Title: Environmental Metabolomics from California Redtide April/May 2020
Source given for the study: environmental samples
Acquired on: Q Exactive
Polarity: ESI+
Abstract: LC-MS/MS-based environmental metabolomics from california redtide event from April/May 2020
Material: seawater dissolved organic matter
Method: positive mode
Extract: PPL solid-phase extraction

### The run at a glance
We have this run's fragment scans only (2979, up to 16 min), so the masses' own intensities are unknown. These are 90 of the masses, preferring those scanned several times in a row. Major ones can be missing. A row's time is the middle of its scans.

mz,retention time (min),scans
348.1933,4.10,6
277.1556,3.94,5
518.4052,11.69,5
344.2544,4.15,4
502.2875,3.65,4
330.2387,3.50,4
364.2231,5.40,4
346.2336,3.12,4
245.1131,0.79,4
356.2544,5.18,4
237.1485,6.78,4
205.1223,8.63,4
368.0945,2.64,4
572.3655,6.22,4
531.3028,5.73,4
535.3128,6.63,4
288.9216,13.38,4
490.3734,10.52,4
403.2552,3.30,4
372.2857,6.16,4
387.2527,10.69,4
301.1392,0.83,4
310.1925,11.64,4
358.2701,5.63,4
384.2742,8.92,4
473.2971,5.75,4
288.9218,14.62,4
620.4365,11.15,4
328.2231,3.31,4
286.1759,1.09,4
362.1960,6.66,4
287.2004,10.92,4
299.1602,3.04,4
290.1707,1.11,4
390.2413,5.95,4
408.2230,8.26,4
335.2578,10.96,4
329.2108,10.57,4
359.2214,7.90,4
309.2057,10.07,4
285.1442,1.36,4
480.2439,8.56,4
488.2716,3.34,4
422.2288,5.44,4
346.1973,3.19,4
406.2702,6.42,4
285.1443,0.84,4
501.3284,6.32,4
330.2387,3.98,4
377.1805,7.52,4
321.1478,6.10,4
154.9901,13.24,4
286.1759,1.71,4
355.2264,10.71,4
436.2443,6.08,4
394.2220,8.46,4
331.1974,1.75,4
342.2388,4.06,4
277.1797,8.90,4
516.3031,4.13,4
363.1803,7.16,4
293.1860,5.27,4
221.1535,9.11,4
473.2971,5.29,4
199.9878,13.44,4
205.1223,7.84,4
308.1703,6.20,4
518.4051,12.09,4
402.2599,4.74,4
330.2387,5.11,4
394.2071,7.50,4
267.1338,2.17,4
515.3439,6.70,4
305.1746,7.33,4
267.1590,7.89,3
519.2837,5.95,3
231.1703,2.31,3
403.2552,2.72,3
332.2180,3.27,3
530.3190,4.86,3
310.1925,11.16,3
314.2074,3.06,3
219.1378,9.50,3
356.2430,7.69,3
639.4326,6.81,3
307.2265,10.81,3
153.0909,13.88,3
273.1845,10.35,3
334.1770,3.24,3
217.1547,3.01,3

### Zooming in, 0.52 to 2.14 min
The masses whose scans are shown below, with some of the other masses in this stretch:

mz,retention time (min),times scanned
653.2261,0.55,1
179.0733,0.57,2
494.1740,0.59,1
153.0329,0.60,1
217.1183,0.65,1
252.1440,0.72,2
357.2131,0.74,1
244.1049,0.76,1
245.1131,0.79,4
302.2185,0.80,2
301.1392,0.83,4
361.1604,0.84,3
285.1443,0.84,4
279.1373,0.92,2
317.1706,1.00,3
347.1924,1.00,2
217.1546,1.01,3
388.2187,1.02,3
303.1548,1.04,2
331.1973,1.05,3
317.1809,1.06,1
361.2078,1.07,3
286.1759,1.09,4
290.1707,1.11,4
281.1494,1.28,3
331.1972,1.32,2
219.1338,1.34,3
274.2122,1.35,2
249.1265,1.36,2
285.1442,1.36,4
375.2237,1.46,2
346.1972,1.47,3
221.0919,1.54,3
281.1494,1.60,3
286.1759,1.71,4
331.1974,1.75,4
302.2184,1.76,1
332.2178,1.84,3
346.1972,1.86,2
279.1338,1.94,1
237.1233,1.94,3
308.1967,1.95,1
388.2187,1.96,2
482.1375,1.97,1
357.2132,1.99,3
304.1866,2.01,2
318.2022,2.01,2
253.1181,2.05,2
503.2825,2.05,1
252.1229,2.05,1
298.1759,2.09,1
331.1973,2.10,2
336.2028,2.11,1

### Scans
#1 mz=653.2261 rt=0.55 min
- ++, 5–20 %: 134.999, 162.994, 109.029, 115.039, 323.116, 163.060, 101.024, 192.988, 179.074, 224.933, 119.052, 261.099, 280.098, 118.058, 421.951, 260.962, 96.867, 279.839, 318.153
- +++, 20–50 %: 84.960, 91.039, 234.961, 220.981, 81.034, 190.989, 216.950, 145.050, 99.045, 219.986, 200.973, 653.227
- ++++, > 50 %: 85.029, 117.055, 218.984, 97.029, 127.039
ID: Low-mass fragments fit 163.060 C6H11O5+, 145.050 C6H9O4+, 127.039 C6H7O3+, 117.055 C5H9O3+, 115.039 C5H7O3+, 109.029 C6H5O2+, 101.024 C4H5O3+, 99.045 C5H7O2+, 97.029 C5H5O2+, 91.039 C3H7O3+, 85.029 C4H5O2+.

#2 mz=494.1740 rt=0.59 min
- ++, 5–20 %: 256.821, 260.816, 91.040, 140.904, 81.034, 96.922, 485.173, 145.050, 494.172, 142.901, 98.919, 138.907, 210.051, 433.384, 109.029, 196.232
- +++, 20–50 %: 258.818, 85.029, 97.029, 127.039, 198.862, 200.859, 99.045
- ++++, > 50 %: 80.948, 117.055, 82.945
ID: Low-mass fragments fit 145.050 C6H9O4+, 127.039 C6H7O3+, 117.055 C5H9O3+, 109.029 C6H5O2+, 99.045 C5H7O2+, 97.029 C5H5O2+, 91.040 C3H7O3+, 85.029 C4H5O2+.

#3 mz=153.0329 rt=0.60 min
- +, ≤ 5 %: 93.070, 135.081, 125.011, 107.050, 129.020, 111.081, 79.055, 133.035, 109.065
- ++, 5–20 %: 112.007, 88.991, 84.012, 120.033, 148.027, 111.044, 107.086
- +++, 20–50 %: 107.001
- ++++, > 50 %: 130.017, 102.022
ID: Unknown.

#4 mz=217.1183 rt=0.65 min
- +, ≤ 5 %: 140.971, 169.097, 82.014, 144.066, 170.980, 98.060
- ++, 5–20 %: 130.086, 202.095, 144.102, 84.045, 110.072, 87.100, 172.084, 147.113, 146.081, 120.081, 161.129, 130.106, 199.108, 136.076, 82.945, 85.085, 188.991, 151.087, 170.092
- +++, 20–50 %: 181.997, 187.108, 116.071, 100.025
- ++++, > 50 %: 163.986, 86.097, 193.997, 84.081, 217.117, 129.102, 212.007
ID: Best ion formula, uncertain: C9H17N2O4+. (p = 0.69). Class: Carboxylic acids and derivatives.
Fragment ions: m/z 217.117 C9H17N2O4+ (precursor); m/z 199.108 C9H15N2O3+ loss of H2O; m/z 187.108 C8H15N2O3+ loss of CH2O; m/z 169.097 C8H13N2O2+ loss of CH4O2; m/z 161.129 C7H17N2O2+ loss of C2O2; m/z 151.087 C8H11N2O+; m/z 147.113 C6H15N2O2+ loss of C3H2O2; m/z 146.081 C6H12NO3+ loss of C3H5NO; m/z 144.102 C7H14NO2+ loss of C2H3NO2; m/z 144.066 C6H10NO3+ loss of C3H7NO; m/z 136.076 C8H10NO+; m/z 130.086 C6H12NO2+ loss of C3H5NO2; m/z 129.102 C6H13N2O+ loss of C3H4O3; m/z 120.081 C8H10N+; m/z 116.071 C5H10NO2+ loss of C4H7NO2; m/z 98.060 C5H8NO+ loss of C4H9NO3; m/z 86.097 C5H12N+ loss of C4H5NO4; m/z 84.081 C5H10N+ loss of C4H7NO4; m/z 84.045 C4H6NO+ loss of C5H11NO3
Possible structures for C9H16N2O4 [M+H]+ (probability): 2,5-Bis(acetylamino)pentanoic acid, CC(=O)NCCCC(NC(C)=O)C(=O)O, p=34%; none of these, p=66%

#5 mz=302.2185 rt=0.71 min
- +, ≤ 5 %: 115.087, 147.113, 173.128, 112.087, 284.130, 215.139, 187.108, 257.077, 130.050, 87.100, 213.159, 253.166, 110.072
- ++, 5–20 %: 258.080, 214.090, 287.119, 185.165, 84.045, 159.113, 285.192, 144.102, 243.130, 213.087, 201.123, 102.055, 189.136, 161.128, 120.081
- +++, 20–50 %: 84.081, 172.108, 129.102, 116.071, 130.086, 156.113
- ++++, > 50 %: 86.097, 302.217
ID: Ranked ion formulas (unconfirmed): C13H28N5O3+, score 0.89. The first would be C13H27N5O3 as [M+H]+. Assuming C13H28N5O3+: assigned product ions: 285.192 C13H25N4O3+, 253.166 C12H21N4O2+, 215.139 C10H19N2O3+, 213.159 C11H21N2O2+, 201.123 C9H17N2O3+, 187.108 C8H15N2O3+, 185.165 C10H21N2O+, 173.128 C8H17N2O2+, 172.108 C7H14N3O2+, 161.128 C7H17N2O2+, 159.113 C7H15N2O2+, 156.113 C7H14N3O+, 147.113 C6H15N2O2+, 144.102 C7H14NO2+, 130.086 C6H12NO2+, 130.050 C5H8NO3+, 129.102 C6H13N2O+, 120.081 C8H10N+, 116.071 C5H10NO2+, 115.087 C5H11N2O+, 112.087 C5H10N3+, 110.072 C5H8N3+, 102.055 C4H8NO2+, 86.097 C5H12N+, 84.081 C5H10N+, 84.045 C4H6NO+. Precursor loses NH3 to 285.192.

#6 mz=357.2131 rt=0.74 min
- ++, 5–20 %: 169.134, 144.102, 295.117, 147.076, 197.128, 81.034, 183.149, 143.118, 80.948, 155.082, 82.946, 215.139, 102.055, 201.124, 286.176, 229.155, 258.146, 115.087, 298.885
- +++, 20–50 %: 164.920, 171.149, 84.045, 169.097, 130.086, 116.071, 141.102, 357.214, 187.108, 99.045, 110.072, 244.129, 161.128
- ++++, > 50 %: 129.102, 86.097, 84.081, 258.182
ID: C16H29N4O5+; most likely C16H28N4O5 as [M+H]+. No structure assigned. (p = 0.87).
Fragment ions: m/z 357.214 C16H29N4O5+ (precursor); m/z 286.176 C13H24N3O4+ loss of C3H5NO; m/z 258.182 C12H24N3O3+ loss of C4H5NO2; m/z 258.146 C11H20N3O4+ loss of C5H9NO; m/z 244.129 C10H18N3O4+ loss of C6H11NO; m/z 229.155 C11H21N2O3+ loss of C5H8N2O2; m/z 215.139 C10H19N2O3+ loss of C6H10N2O2; m/z 201.124 C9H17N2O3+ loss of C7H12N2O2; m/z 197.128 C10H17N2O2+ loss of C6H12N2O3; m/z 187.108 C8H15N2O3+ loss of C8H14N2O2; m/z 183.149 C10H19N2O+ loss of C6H10N2O4; m/z 171.149 C9H19N2O+ loss of C7H10N2O4; m/z 169.134 C9H17N2O+ loss of C7H12N2O4; m/z 169.097 C8H13N2O2+ loss of C8H16N2O3; m/z 161.128 C7H17N2O2+ loss of C9H12N2O3; m/z 155.082 C7H11N2O2+; m/z 147.076 C5H11N2O3+; m/z 144.102 C7H14NO2+; m/z 143.118 C7H15N2O+; m/z 141.102 C7H13N2O+; m/z 130.086 C6H12NO2+; m/z 129.102 C6H13N2O+; m/z 116.071 C5H10NO2+; m/z 115.087 C5H11N2O+; m/z 110.072 C5H8N3+; m/z 102.055 C4H8NO2+; m/z 99.045 C5H7O2+; m/z 86.097 C5H12N+; m/z 84.081 C5H10N+; m/z 84.045 C4H6NO+; m/z 81.034 C5H5O+

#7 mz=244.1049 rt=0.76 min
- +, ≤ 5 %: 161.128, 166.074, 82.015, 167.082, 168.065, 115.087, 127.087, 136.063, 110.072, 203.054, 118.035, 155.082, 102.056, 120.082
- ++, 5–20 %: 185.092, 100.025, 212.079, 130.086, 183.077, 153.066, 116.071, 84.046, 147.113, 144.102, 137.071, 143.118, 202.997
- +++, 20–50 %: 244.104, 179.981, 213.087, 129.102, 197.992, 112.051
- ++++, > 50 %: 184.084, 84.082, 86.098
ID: Precursor loses CH4O to 212.079, C2H4O2 to 184.084. Low-mass fragments fit 153.066 C7H9N2O2+, 147.113 C6H15N2O2+, 137.071 C7H9N2O+, 129.102 C6H13N2O+, 116.071 C5H10NO2+, 112.051 C4H6N3O+.

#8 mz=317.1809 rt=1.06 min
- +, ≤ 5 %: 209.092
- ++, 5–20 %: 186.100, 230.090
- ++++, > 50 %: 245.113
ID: C13H25N4O5+; most likely C13H24N4O5 as [M+H]+. No structure assigned. A better scan would help confirm this. (p = 0.77).
Fragment ions: m/z 245.113 C10H17N2O5+ loss of C3H8N2
Possible structures for C13H24N4O5 [M+H]+ (probability): Gly-Leu-Gln, CC(C)CC(NC(=O)CN)C(=O)NC(CCC(N)=O)C(=O)O, p=12%; Gly-Ile-Gln, CCC(C)C(NC(=O)CN)C(=O)NC(CCC(N)=O)C(=O)O, p=9%; none of these, p=79%

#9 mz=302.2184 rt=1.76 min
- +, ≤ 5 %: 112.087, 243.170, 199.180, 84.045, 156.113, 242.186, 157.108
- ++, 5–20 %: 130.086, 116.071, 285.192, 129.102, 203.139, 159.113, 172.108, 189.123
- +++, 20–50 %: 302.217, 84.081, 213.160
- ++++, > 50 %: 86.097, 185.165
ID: C13H28N5O3+; most likely C13H27N5O3 as [M+H]+. No structure assigned. (p = 0.93). Class: Carboxylic acids and derivatives.
Fragment ions: m/z 302.217 C13H28N5O3+ (precursor); m/z 285.192 C13H25N4O3+ loss of NH3; m/z 213.160 C11H21N2O2+ loss of C2H7N3O; m/z 203.139 C9H19N2O3+ loss of C4H9N3; m/z 189.123 C8H17N2O3+ loss of C5H11N3; m/z 185.165 C10H21N2O+ loss of C3H7N3O2; m/z 172.108 C7H14N3O2+ loss of C6H14N2O; m/z 159.113 C7H15N2O2+ loss of C6H13N3O; m/z 130.086 C6H12NO2+ loss of C7H16N4O; m/z 129.102 C6H13N2O+ loss of C7H15N3O2; m/z 116.071 C5H10NO2+ loss of C8H18N4O; m/z 112.087 C5H10N3+ loss of C8H18N2O3; m/z 86.097 C5H12N+; m/z 84.081 C5H10N+

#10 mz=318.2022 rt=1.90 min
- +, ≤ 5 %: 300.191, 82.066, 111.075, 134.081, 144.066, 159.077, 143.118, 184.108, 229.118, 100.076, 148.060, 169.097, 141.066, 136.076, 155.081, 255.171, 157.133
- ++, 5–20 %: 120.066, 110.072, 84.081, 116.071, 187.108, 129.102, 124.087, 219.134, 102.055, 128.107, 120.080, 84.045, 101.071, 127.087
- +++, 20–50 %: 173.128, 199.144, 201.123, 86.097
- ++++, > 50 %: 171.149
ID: C14H28N3O5+; most likely C14H27N3O5 as [M+H]+. No structure assigned. (p = 1.00).
Fragment ions: m/z 219.134 C9H19N2O4+ loss of C5H9NO; m/z 201.123 C9H17N2O3+ loss of C5H11NO2; m/z 199.144 C10H19N2O2+ loss of C4H9NO3; m/z 187.108 C8H15N2O3+ loss of C6H13NO2; m/z 173.128 C8H17N2O2+ loss of C6H11NO3; m/z 171.149 C9H19N2O+ loss of C5H9NO4; m/z 129.102 C6H13N2O+ loss of C8H15NO4; m/z 128.107 C7H14NO+ loss of C7H14N2O4; m/z 127.087 C6H11N2O+ loss of C8H17NO4; m/z 124.087 C6H10N3+ loss of C8H18O5; m/z 120.080 C8H10N+; m/z 120.066 C4H10NO3+ loss of C10H18N2O2; m/z 116.071 C5H10NO2+; m/z 110.072 C5H8N3+; m/z 102.055 C4H8NO2+; m/z 101.071 C4H9N2O+; m/z 86.097 C5H12N+; m/z 84.081 C5H10N+; m/z 84.045 C4H6NO+; m/z 82.066 C5H8N+

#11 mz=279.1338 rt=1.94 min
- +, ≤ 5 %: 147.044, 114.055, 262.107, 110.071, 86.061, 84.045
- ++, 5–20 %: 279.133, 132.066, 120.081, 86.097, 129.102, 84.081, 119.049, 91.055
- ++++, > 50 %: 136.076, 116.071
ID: [M+H]+, C14H18N2O4, NC(Cc1ccc(O)cc1)C(=O)N1CCCC1C(=O)O, tyrosyl-proline [level 2] Regioisomers cannot be ruled out by MS2. (Organic acids and derivatives / Carboxylic acids and derivatives).
Fragment ions: m/z 279.133 C14H19N2O4+ (precursor); m/z 262.107 C14H16NO4+ loss of NH3; m/z 147.044 C9H7O2+ loss of C5H12N2O2; m/z 136.076 C8H10NO+ tyrosine immonium; m/z 132.066 C5H10NO3+ loss of C9H9NO; m/z 120.081 C8H10N+ phenylalanine immonium; m/z 119.049 C8H7O+ loss of C6H12N2O3; m/z 116.071 C5H10NO2+ from *N1CCCC1C(=O)O; m/z 114.055 C5H8NO2+ from *N1CCCC1C(=O)O; m/z 91.055 C7H7+ benzyl/tropylium; m/z 86.097 C5H12N+ loss of C9H7NO4; m/z 84.081 C5H10N+ loss of C9H9NO4

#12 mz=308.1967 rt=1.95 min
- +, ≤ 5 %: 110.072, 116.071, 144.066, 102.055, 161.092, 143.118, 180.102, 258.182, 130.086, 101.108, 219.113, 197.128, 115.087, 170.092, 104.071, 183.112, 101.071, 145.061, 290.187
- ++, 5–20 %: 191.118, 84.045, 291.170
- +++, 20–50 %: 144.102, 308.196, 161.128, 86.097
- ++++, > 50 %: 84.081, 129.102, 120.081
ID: C16H26N3O3+; most likely C16H25N3O3 as [M+H]+. No structure assigned. (p = 0.94). Class: Carboxylic acids and derivatives.
Fragment ions: m/z 308.196 C16H26N3O3+ (precursor); m/z 291.170 C16H23N2O3+ loss of NH3; m/z 191.118 C11H15N2O+ loss of C5H11NO2; m/z 161.128 C7H17N2O2+ loss of C9H9NO; m/z 144.102 C7H14NO2+ loss of C9H12N2O; m/z 144.066 C6H10NO3+ loss of C10H16N2; m/z 129.102 C6H13N2O+ loss of C10H13NO2; m/z 120.081 C8H10N+ loss of C8H16N2O3; m/z 116.071 C5H10NO2+ loss of C11H16N2O; m/z 110.072 C5H8N3+ loss of C11H18O3; m/z 86.097 C5H12N+; m/z 84.081 C5H10N+; m/z 84.045 C4H6NO+
Possible structures for C16H25N3O3 [M+H]+ (probability): COC(=O)C(CCCCN)NC(=O)C(N)Cc1ccccc1 (in silico), p=16%; none of these, p=84%

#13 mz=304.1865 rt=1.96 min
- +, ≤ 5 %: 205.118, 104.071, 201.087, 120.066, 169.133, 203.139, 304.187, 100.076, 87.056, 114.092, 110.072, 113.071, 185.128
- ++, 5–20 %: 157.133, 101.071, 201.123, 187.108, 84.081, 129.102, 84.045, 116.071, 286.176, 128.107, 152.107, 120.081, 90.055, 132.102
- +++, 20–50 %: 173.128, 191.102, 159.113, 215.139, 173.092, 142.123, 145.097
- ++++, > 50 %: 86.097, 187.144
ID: C13H26N3O5+; most likely C13H25N3O5 as [M+H]+. No structure assigned. (p = 1.00).
Fragment ions: m/z 304.187 C13H26N3O5+ (precursor); m/z 286.176 C13H24N3O4+ loss of H2O; m/z 215.139 C10H19N2O3+ loss of C3H7NO2; m/z 205.118 C8H17N2O4+ loss of C5H9NO; m/z 201.123 C9H17N2O3+ loss of C4H9NO2; m/z 201.087 C8H13N2O4+ loss of C5H13NO; m/z 191.102 C7H15N2O4+ loss of C6H11NO; m/z 187.144 C9H19N2O2+ loss of C4H7NO3; m/z 187.108 C8H15N2O3+ loss of C5H11NO2; m/z 173.128 C8H17N2O2+ loss of C5H9NO3; m/z 173.092 C7H13N2O3+ loss of C6H13NO2; m/z 169.133 C9H17N2O+ loss of C4H9NO4; m/z 159.113 C7H15N2O2+ loss of C6H11NO3; m/z 157.133 C8H17N2O+ loss of C5H9NO4; m/z 152.107 C9H14NO+ loss of C4H12N2O4; m/z 145.097 C6H13N2O2+ loss of C7H13NO3; m/z 142.123 C8H16NO+ loss of C5H10N2O4; m/z 132.102 C6H14NO2+ loss of C7H12N2O3; m/z 129.102 C6H13N2O+ loss of C7H13NO4; m/z 128.107 C7H14NO+ loss of C6H12N2O4; m/z 120.081 C8H10N+; m/z 120.066 C4H10NO3+ loss of C9H16N2O2; m/z 116.071 C5H10NO2+ loss of C8H16N2O3; m/z 104.071 C4H10NO2+; m/z 101.071 C4H9N2O+; m/z 90.055 C3H8NO2+; m/z 86.097 C5H12N+; m/z 84.081 C5H10N+; m/z 84.045 C4H6NO+

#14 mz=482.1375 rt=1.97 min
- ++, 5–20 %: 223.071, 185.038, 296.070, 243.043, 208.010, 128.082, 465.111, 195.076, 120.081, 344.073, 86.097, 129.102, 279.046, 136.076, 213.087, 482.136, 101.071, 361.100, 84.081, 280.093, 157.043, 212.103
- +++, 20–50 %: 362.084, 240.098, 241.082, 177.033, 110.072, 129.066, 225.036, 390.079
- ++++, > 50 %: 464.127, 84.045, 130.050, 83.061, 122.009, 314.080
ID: C16H28N5O8S2+; most likely C16H27N5O8S2 as [M+H]+. No structure assigned. (p = 0.83). Class: Polypeptides.
Fragment ions: m/z 482.136 C16H28N5O8S2+ (precursor); m/z 465.111 C16H25N4O8S2+ loss of NH3; m/z 464.127 C16H26N5O7S2+ loss of H2O; m/z 390.079 C14H20N3O6S2+ loss of C2H8N2O2; m/z 362.084 C13H20N3O5S2+ loss of C3H8N2O3; m/z 344.073 C13H18N3O4S2+ loss of C3H10N2O4; m/z 314.080 C12H16N3O5S+ loss of C4H12N2O3S; m/z 296.070 C12H14N3O4S+; m/z 280.093 C12H14N3O5+; m/z 279.046 C9H15N2O4S2+; m/z 243.043 C9H11N2O4S+; m/z 241.082 C10H13N2O5+; m/z 240.098 C10H14N3O4+; m/z 223.071 C10H11N2O4+; m/z 213.087 C9H13N2O4+; m/z 212.103 C9H14N3O3+; m/z 195.076 C9H11N2O3+; m/z 157.043 C6H9N2OS+; m/z 136.076 C8H10NO+; m/z 130.050 C5H8NO3+; m/z 129.102 C6H13N2O+; m/z 129.066 C5H9N2O2+; m/z 128.082 C5H10N3O+; m/z 120.081 C8H10N+; m/z 110.072 C5H8N3+; m/z 101.071 C4H9N2O+; m/z 86.097 C5H12N+; m/z 84.081 C5H10N+; m/z 84.045 C4H6NO+; m/z 83.061 C4H7N2+

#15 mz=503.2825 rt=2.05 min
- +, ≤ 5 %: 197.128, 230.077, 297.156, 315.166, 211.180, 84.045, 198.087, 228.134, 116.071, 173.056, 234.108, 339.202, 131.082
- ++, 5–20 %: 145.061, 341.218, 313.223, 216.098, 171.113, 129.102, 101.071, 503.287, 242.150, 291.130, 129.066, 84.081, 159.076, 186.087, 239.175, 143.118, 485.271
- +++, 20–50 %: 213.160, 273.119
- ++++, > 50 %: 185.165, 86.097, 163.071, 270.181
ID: C21H39N6O8+; most likely C21H38N6O8 as [M+H]+. No structure assigned. (p = 0.98).
Fragment ions: m/z 503.287 C21H39N6O8+ (precursor); m/z 485.271 C21H37N6O7+ loss of H2O; m/z 313.223 C15H29N4O3+ loss of C6H10N2O5; m/z 297.156 C13H21N4O4+; m/z 291.130 C10H19N4O6+; m/z 273.119 C10H17N4O5+; m/z 270.181 C13H24N3O3+; m/z 242.150 C11H20N3O3+; m/z 239.175 C13H23N2O2+; m/z 230.077 C8H12N3O5+; m/z 228.134 C10H18N3O3+; m/z 216.098 C8H14N3O4+; m/z 213.160 C11H21N2O2+; m/z 211.180 C12H23N2O+; m/z 198.087 C8H12N3O3+; m/z 197.128 C10H17N2O2+; m/z 186.087 C7H12N3O3+; m/z 185.165 C10H21N2O+; m/z 171.113 C8H15N2O2+; m/z 163.071 C5H11N2O4+; m/z 159.076 C6H11N2O3+; m/z 145.061 C5H9N2O3+; m/z 143.118 C7H15N2O+; m/z 129.102 C6H13N2O+; m/z 129.066 C5H9N2O2+; m/z 101.071 C4H9N2O+; m/z 86.097 C5H12N+; m/z 84.081 C5H10N+; m/z 84.045 C4H6NO+

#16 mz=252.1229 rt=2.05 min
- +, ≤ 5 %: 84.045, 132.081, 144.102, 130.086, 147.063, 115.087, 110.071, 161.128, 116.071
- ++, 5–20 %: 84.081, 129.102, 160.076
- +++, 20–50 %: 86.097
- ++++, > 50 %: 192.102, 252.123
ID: C13H18NO4+; most likely C13H17NO4 as [M+H]+. No structure assigned. (p = 0.95).
Fragment ions: m/z 252.123 C13H18NO4+ (precursor); m/z 192.102 C11H14NO2+ loss of C2H4O2; m/z 160.076 C10H10NO+ loss of C3H8O3; m/z 86.097 C5H12N+ loss of C8H6O4; m/z 84.081 C5H10N+ loss of C8H8O4

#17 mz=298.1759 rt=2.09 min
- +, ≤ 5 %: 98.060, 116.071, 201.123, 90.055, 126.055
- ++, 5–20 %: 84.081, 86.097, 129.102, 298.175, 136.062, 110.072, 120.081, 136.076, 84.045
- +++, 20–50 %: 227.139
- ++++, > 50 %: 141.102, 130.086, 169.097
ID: C14H24N3O4+; most likely C14H23N3O4 as [M+H]+. No structure assigned. (p = 0.98).
Fragment ions: m/z 298.175 C14H24N3O4+ (precursor); m/z 227.139 C11H19N2O3+ loss of C3H5NO; m/z 169.097 C8H13N2O2+ loss of C6H11NO2; m/z 141.102 C7H13N2O+ loss of C7H11NO3; m/z 136.076 C8H10NO+ loss of C6H14N2O3; m/z 130.086 C6H12NO2+ loss of C8H12N2O2; m/z 129.102 C6H13N2O+ loss of C8H11NO3; m/z 120.081 C8H10N+ loss of C6H14N2O4; m/z 116.071 C5H10NO2+ loss of C9H14N2O2; m/z 110.072 C5H8N3+ loss of C9H16O4; m/z 98.060 C5H8NO+; m/z 86.097 C5H12N+; m/z 84.081 C5H10N+; m/z 84.045 C4H6NO+

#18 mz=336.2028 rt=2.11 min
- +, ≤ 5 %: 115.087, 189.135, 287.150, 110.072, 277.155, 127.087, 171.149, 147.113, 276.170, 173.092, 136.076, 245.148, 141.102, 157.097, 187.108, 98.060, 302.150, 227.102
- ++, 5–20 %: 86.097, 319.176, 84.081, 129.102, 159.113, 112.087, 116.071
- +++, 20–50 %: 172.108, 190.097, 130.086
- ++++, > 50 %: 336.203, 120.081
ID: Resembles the [M+H]+ spectrum of 2-(2-amino-3-phenylpropanamido)-5-carbamimidamidopentanoic acid (N=C(N)NCCCC(NC(=O)C(N)Cc1ccccc1)C(=O)O, m/z 322.1874); the precursor differs by +CH2. 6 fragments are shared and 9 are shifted. So [M+H]+ of C16H25N5O3. The formula is firmer than the structure.
Fragment ions: m/z 336.203 C16H26N5O3+ (precursor); m/z 319.176 C16H23N4O3+ loss of NH3; m/z 287.150 C15H19N4O2+; m/z 277.155 C15H21N2O3+ loss of CH5N3; m/z 276.170 C15H22N3O2+ loss of CH4N2O; m/z 190.097 C10H12N3O+ loss of C6H14N2O2; m/z 189.135 C7H17N4O2+ loss of C9H9NO; m/z 172.108 C7H14N3O2+ loss of C9H12N2O; m/z 130.086 C6H12NO2+; m/z 129.102 C6H13N2O+; m/z 127.087 C6H11N2O+; m/z 120.081 C8H10N+; m/z 116.071 C5H10NO2+; m/z 115.087 C5H11N2O+; m/z 112.087 C5H10N3+; m/z 86.097 C5H12N+; m/z 84.081 C5H10N+

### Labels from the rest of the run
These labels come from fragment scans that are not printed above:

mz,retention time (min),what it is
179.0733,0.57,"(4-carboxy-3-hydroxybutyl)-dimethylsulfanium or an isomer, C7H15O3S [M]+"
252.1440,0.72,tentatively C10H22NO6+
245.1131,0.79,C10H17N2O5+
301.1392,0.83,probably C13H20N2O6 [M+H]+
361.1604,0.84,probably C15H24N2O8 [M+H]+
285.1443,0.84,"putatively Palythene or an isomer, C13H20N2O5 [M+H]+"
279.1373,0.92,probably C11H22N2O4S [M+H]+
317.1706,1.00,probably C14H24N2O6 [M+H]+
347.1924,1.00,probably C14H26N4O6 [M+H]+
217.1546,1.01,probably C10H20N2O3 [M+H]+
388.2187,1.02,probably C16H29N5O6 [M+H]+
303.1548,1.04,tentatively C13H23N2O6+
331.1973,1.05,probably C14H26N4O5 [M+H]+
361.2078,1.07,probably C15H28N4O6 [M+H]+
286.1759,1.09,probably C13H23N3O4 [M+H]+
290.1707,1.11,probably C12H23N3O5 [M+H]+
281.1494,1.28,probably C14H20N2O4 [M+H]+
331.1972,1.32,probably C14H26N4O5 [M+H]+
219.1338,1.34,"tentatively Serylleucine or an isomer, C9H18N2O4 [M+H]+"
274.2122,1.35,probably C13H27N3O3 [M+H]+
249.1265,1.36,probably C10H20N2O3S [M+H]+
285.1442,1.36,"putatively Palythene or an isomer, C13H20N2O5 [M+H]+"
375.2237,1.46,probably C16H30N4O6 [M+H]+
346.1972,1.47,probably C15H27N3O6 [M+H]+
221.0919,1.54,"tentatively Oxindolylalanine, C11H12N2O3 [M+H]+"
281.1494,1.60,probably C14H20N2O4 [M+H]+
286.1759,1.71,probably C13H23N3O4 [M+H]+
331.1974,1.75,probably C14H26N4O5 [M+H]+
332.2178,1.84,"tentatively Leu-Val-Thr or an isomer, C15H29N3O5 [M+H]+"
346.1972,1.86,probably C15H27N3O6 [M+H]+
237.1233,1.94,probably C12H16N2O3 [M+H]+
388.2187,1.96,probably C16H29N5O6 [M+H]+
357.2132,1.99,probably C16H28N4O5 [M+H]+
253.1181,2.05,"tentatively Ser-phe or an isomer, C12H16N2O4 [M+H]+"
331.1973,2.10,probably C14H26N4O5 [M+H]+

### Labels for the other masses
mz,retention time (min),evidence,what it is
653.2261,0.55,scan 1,unknown
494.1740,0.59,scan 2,unknown
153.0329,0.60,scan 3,unknown
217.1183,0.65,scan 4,tentatively C9H17N2O4+
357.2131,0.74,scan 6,probably C16H28N4O5 [M+H]+
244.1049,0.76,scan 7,unknown
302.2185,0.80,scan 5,unknown
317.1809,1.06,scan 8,probably C13H24N4O5 [M+H]+
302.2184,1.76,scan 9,probably C13H27N5O3 [M+H]+
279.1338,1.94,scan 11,"putatively tyrosyl-proline, C14H18N2O4 [M+H]+"
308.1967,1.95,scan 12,probably C16H25N3O3 [M+H]+
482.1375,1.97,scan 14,probably C16H27N5O8S2 [M+H]+
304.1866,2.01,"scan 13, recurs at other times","probably C13H25N3O5 [M+H]+ (perhaps background, or a peak's tail)"
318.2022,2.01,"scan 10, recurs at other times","probably C14H27N3O5 [M+H]+ (perhaps background, or a peak's tail)"
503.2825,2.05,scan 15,probably C21H38N6O8 [M+H]+
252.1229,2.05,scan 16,probably C13H17NO4 [M+H]+
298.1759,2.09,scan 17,probably C14H23N3O4 [M+H]+
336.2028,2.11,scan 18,probably C16H25N5O3 [M+H]+